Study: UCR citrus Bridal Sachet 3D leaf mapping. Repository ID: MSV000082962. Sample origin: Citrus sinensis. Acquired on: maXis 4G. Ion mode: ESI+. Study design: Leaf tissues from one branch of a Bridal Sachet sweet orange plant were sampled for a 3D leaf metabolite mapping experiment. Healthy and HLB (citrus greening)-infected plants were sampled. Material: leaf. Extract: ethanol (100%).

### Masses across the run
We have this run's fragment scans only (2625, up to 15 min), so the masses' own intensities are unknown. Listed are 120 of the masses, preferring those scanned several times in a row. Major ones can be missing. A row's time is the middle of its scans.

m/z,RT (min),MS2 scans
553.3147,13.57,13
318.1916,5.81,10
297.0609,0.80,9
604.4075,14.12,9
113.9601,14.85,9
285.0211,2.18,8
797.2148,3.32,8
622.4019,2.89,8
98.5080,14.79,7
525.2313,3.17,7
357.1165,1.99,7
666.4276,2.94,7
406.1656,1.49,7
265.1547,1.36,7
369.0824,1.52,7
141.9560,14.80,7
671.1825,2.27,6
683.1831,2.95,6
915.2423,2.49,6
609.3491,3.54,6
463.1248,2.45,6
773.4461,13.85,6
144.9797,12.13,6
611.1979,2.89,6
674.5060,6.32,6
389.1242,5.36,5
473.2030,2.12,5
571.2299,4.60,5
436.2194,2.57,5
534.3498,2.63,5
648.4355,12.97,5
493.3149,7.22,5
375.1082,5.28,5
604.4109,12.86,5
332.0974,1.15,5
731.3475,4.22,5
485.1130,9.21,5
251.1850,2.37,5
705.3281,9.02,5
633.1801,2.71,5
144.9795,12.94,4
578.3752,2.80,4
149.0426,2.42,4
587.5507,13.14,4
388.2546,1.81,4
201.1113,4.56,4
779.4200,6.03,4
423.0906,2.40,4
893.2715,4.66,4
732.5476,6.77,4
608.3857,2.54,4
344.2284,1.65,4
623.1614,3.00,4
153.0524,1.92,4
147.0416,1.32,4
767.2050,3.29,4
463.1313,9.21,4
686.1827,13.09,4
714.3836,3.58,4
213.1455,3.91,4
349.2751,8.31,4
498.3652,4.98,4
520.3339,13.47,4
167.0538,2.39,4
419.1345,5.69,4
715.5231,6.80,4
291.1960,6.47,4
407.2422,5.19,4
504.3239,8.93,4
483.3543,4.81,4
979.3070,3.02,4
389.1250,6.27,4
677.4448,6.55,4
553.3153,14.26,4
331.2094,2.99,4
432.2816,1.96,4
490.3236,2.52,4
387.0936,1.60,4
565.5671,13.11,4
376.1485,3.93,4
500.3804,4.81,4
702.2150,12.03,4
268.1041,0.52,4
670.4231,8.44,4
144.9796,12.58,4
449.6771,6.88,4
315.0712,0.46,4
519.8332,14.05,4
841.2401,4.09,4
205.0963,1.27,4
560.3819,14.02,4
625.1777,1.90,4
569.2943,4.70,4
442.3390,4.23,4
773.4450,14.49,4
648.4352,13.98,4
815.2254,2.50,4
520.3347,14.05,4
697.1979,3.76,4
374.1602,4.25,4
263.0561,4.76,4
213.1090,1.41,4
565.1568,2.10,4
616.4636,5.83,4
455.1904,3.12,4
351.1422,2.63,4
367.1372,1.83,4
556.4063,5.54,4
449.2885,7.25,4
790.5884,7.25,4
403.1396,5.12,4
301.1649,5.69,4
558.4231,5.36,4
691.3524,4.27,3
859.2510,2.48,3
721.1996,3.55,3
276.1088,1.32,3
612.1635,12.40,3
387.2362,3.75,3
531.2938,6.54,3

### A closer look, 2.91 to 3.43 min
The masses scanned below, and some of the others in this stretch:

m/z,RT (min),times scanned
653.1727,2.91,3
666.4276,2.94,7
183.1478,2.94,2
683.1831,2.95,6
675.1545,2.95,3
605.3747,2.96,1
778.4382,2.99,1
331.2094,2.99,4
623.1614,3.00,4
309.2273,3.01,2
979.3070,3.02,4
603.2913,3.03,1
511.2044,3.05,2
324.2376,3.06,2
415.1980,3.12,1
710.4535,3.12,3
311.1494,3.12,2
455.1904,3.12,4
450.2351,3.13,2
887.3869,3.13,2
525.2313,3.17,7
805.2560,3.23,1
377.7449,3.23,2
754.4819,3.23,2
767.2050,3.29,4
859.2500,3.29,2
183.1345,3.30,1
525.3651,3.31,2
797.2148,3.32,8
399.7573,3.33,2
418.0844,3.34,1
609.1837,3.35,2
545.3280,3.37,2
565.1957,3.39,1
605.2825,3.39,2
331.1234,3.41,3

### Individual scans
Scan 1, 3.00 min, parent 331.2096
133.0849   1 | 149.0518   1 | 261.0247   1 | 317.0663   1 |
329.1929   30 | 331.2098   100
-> Best ion formula, uncertain: C15H32NaO6+. Another ion of the same compound would help confirm this.

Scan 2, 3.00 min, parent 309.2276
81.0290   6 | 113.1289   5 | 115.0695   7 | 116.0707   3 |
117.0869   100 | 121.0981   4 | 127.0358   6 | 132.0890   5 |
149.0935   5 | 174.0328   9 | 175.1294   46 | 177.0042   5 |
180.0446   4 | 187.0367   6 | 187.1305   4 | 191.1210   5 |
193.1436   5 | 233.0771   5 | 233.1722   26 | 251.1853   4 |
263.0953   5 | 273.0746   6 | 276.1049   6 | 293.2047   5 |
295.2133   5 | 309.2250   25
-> Best ion formula, uncertain: C15H33O6+. A better scan would help confirm this. Some main peaks are unassigned, so the spectrum may be mixed.

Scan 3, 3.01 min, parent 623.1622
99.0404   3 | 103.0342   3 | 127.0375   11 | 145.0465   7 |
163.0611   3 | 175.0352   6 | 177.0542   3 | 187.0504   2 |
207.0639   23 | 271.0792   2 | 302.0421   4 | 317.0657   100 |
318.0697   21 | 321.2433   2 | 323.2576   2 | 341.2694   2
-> Tentatively COc1cc(-c2oc3cc(O)cc(O)c3c(=O)c2OC2OC(COC(=O)CC(C)(O)CC(=O)O)C(O)C(O)C2O)ccc1O or a related isomer (C28H30O16, [M+H]+).
Peak formulas, by exact mass:
317.0657 C16H13O7+
207.0639 C11H11O4+
127.0375 C6H7O3+

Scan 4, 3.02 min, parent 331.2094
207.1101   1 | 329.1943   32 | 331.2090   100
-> Best ion formula, uncertain: C15H32NaO6+. Another ion of the same compound would help confirm this.

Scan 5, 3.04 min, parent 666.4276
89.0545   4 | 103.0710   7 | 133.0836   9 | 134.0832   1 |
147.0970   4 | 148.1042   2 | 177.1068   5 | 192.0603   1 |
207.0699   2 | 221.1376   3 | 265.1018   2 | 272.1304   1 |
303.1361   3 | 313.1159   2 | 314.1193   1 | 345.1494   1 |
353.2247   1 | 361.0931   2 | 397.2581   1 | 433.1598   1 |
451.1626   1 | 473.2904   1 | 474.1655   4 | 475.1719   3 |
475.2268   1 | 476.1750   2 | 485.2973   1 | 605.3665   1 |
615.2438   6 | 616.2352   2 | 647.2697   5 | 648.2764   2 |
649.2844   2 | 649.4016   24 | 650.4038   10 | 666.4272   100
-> Best ion formula, uncertain: C29H64NO15+. A better scan would help confirm this.

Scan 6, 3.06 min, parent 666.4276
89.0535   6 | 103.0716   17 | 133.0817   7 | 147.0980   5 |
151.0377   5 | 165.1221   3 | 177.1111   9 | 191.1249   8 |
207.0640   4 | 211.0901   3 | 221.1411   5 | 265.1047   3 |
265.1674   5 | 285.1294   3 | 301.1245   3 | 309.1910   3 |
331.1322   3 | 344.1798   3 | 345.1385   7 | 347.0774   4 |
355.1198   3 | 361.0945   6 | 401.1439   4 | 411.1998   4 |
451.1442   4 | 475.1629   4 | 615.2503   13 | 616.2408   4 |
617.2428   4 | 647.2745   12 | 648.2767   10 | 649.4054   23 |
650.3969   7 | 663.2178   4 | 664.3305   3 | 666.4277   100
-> Best ion formula, uncertain: C29H64NO15+. A better scan would help confirm this.

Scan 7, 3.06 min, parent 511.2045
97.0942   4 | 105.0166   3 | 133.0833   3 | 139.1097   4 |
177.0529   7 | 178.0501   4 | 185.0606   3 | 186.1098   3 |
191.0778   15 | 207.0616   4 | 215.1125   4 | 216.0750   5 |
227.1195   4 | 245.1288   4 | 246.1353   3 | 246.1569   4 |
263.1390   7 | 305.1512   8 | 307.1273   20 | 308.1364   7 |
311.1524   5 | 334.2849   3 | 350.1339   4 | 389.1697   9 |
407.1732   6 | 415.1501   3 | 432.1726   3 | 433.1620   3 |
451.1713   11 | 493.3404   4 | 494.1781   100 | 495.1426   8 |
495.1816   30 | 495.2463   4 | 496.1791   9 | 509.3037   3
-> Mass differences fit NH3 to 494.1781. Formula candidates: C25H32N2NaO8+ 0.50; C22H31N4O10+ 0.17.

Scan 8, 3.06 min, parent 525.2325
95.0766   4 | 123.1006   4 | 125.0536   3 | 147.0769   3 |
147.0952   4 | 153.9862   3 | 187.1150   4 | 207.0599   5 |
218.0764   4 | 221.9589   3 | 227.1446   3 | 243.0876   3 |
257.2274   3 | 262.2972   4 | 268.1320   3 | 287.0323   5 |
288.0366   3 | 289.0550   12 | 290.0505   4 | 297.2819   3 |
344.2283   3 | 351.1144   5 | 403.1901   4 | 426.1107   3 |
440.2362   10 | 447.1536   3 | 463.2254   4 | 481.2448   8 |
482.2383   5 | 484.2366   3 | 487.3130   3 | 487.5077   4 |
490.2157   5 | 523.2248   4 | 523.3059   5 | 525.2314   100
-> Best ion formula, uncertain: C24H38NaO11+. A better scan would help confirm this.
Peak formulas, by exact mass:
463.2254 C23H36NaO8+ (CH2O3 lost)
403.1901 C17H32NaO9+
289.0550 C11H13O9+
257.2274 C19H29+
243.0876 C11H15O6+
147.0769 C8H12NaO+

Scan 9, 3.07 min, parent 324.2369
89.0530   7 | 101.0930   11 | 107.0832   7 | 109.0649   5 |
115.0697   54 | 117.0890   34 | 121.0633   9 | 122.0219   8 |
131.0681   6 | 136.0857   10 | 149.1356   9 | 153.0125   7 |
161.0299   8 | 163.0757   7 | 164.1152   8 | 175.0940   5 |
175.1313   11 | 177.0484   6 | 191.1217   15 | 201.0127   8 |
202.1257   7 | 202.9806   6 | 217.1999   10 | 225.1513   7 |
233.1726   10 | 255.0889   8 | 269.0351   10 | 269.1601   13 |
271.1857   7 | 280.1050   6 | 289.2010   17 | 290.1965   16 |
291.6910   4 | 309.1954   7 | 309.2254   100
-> Mass differences fit H2O + NH3 to 289.2010, C3H9NO2 to 233.1726.

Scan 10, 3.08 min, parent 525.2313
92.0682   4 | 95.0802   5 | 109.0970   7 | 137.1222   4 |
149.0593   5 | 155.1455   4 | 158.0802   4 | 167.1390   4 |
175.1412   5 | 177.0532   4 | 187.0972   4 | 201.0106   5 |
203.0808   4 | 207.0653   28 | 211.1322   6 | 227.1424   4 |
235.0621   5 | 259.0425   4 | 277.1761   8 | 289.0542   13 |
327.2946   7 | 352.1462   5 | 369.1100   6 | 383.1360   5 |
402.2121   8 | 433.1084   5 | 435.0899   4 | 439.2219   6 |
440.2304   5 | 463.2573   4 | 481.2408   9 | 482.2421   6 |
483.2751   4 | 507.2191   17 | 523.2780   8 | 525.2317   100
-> Best ion formula, uncertain: C24H38NaO11+. A better scan would help confirm this.
Peak formulas, by exact mass:
525.2317 precursor
507.2191 C24H36NaO10+ (H2O lost)
481.2408 C23H38NaO9+ (CO2 lost)
383.1360 C18H23O9+
227.1424 C16H19O+
211.1322 C12H19O3+
207.0653 C11H11O4+
187.0972 C9H15O4+
167.1390 C9H20NaO+
149.0593 C9H9O2+

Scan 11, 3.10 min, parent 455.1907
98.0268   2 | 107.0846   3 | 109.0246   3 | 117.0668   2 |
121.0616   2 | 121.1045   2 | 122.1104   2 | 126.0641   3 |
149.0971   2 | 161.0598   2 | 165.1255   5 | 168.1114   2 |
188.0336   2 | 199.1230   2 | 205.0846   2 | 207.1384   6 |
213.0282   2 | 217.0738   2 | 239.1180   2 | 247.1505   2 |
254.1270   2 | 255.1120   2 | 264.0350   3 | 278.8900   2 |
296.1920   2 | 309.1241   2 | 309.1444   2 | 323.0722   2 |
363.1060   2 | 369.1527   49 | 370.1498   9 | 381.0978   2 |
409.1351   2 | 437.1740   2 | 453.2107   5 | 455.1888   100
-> Likely formula C20H32O10 ([M+Na]+, ion C20H32NaO10+). A better scan would help confirm this.
Peak formulas, by exact mass:
455.1888 precursor
437.1740 C20H30NaO9+ (H2O lost)
323.0722 C13H16NaO8+
207.1384 C13H19O2+
161.0598 C10H9O2+
149.0971 C10H13O+
121.0616 C6H10NaO+
109.0246 C4H6NaO2+
107.0846 C8H11+

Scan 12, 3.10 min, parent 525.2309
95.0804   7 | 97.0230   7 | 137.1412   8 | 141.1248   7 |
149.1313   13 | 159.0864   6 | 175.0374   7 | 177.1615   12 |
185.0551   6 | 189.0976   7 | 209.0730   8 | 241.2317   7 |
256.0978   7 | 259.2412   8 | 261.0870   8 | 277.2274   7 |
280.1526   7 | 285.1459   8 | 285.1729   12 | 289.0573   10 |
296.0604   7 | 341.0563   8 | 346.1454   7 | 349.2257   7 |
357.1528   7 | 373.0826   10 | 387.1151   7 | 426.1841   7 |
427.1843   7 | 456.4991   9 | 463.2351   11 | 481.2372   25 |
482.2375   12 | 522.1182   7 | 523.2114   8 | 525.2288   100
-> Best ion formula, uncertain: C24H38NaO11+. A better scan would help confirm this.

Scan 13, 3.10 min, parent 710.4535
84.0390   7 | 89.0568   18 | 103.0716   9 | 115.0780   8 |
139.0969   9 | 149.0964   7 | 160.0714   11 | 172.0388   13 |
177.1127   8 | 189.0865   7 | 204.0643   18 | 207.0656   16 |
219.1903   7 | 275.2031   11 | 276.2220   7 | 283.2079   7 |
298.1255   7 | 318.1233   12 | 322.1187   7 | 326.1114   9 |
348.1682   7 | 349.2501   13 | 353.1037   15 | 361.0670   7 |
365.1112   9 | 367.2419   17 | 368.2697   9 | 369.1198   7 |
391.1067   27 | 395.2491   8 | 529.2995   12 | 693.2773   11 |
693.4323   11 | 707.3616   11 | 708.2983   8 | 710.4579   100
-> Best ion formula, uncertain: C31H68NO16+. A better scan would help confirm this.

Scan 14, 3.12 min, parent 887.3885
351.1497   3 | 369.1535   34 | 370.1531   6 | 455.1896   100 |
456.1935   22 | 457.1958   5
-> Comes out with scan 11, and together they fit one molecule, C20H32O10, as [M+Na]+ there and [2M+Na]+ here. So this ion is probably C40H64NaO20+.

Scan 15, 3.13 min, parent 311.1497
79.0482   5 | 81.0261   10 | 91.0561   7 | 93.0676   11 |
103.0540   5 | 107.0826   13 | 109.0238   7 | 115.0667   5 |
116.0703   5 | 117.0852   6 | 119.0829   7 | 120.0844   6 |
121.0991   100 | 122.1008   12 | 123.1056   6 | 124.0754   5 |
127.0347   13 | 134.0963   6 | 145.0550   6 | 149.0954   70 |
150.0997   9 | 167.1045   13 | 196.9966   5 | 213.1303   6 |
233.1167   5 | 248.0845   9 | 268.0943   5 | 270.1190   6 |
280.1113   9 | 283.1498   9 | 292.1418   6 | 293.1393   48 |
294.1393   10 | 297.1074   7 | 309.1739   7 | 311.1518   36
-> Likely formula C16H22O6 ([M+H]+, ion C16H23O6+).

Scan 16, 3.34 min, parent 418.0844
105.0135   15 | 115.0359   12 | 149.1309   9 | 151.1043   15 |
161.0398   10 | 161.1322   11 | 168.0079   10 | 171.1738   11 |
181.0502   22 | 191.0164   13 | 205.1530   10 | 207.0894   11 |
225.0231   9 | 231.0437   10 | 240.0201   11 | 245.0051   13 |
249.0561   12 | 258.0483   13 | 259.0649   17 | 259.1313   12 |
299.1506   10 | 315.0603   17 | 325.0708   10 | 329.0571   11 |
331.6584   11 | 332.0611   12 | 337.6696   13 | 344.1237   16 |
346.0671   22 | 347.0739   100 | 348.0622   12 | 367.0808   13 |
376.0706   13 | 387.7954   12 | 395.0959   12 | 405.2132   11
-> Mass differences fit C2H2O to 376.0706. By mass alone: 161.1322 C12H17+.

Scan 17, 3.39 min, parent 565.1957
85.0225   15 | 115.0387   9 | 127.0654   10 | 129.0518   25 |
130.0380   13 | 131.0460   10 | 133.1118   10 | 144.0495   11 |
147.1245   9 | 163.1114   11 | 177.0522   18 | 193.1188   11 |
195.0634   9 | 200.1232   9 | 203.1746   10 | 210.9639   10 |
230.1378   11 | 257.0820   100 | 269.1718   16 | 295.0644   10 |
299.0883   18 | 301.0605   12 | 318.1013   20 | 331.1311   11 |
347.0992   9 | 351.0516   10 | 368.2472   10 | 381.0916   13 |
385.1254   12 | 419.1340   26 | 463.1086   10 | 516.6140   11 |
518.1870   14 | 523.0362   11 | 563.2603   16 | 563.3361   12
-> The ion is C27H33O13+. A better scan would help confirm this.

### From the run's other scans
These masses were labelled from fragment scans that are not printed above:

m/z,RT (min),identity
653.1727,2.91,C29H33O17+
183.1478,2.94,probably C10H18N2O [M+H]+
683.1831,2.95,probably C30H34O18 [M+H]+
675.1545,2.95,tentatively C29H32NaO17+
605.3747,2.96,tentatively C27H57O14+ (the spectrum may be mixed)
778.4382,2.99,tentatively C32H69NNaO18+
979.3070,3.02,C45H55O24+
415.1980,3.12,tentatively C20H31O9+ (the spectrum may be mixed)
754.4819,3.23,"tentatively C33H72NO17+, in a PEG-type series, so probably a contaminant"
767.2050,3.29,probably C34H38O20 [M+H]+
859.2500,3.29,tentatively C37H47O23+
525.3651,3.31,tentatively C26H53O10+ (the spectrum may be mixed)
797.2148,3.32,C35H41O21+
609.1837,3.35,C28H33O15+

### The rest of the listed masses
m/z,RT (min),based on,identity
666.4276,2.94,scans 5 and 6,"tentatively C29H64NO15+, in a PEG-type series, so probably a contaminant"
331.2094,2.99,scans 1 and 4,tentatively C15H32NaO6+
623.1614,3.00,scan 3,"tentatively COc1cc(-c2oc3cc(O)cc(O)c3c(=O)c2OC2OC(COC(=O)CC(C)(O)CC(=O)O)C(O)C(O)C2O)ccc1O or an isomer, C28H30O16 [M+H]+"
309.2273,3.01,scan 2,tentatively C15H33O6+ (the spectrum may be mixed)
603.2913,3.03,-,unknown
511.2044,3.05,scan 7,unknown
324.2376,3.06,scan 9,unknown
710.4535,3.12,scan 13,"tentatively C31H68NO16+, in a PEG-type series, so probably a contaminant"
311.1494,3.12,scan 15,probably C16H22O6 [M+H]+
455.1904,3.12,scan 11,probably C20H32O10 [M+Na]+
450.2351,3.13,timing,probably [M+NH4]+ of the molecule that gives 455.1904 (C20H32O10)
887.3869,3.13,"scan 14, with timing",probably [2M+Na]+ of the molecule that gives 455.1904 (C20H32O10)
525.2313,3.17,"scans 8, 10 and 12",tentatively C24H38NaO11+
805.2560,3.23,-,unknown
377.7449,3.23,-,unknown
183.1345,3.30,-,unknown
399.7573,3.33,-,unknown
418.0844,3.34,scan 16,unknown
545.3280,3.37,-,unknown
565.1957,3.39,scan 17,probably C27H33O13+
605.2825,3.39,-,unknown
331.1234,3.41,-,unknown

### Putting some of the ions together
- At 3.12 min, 3 masses probably come from one molecule, C20H32O10: 455.1904 [M+Na]+, 450.2351 [M+NH4]+ and 887.3869 [2M+Na]+.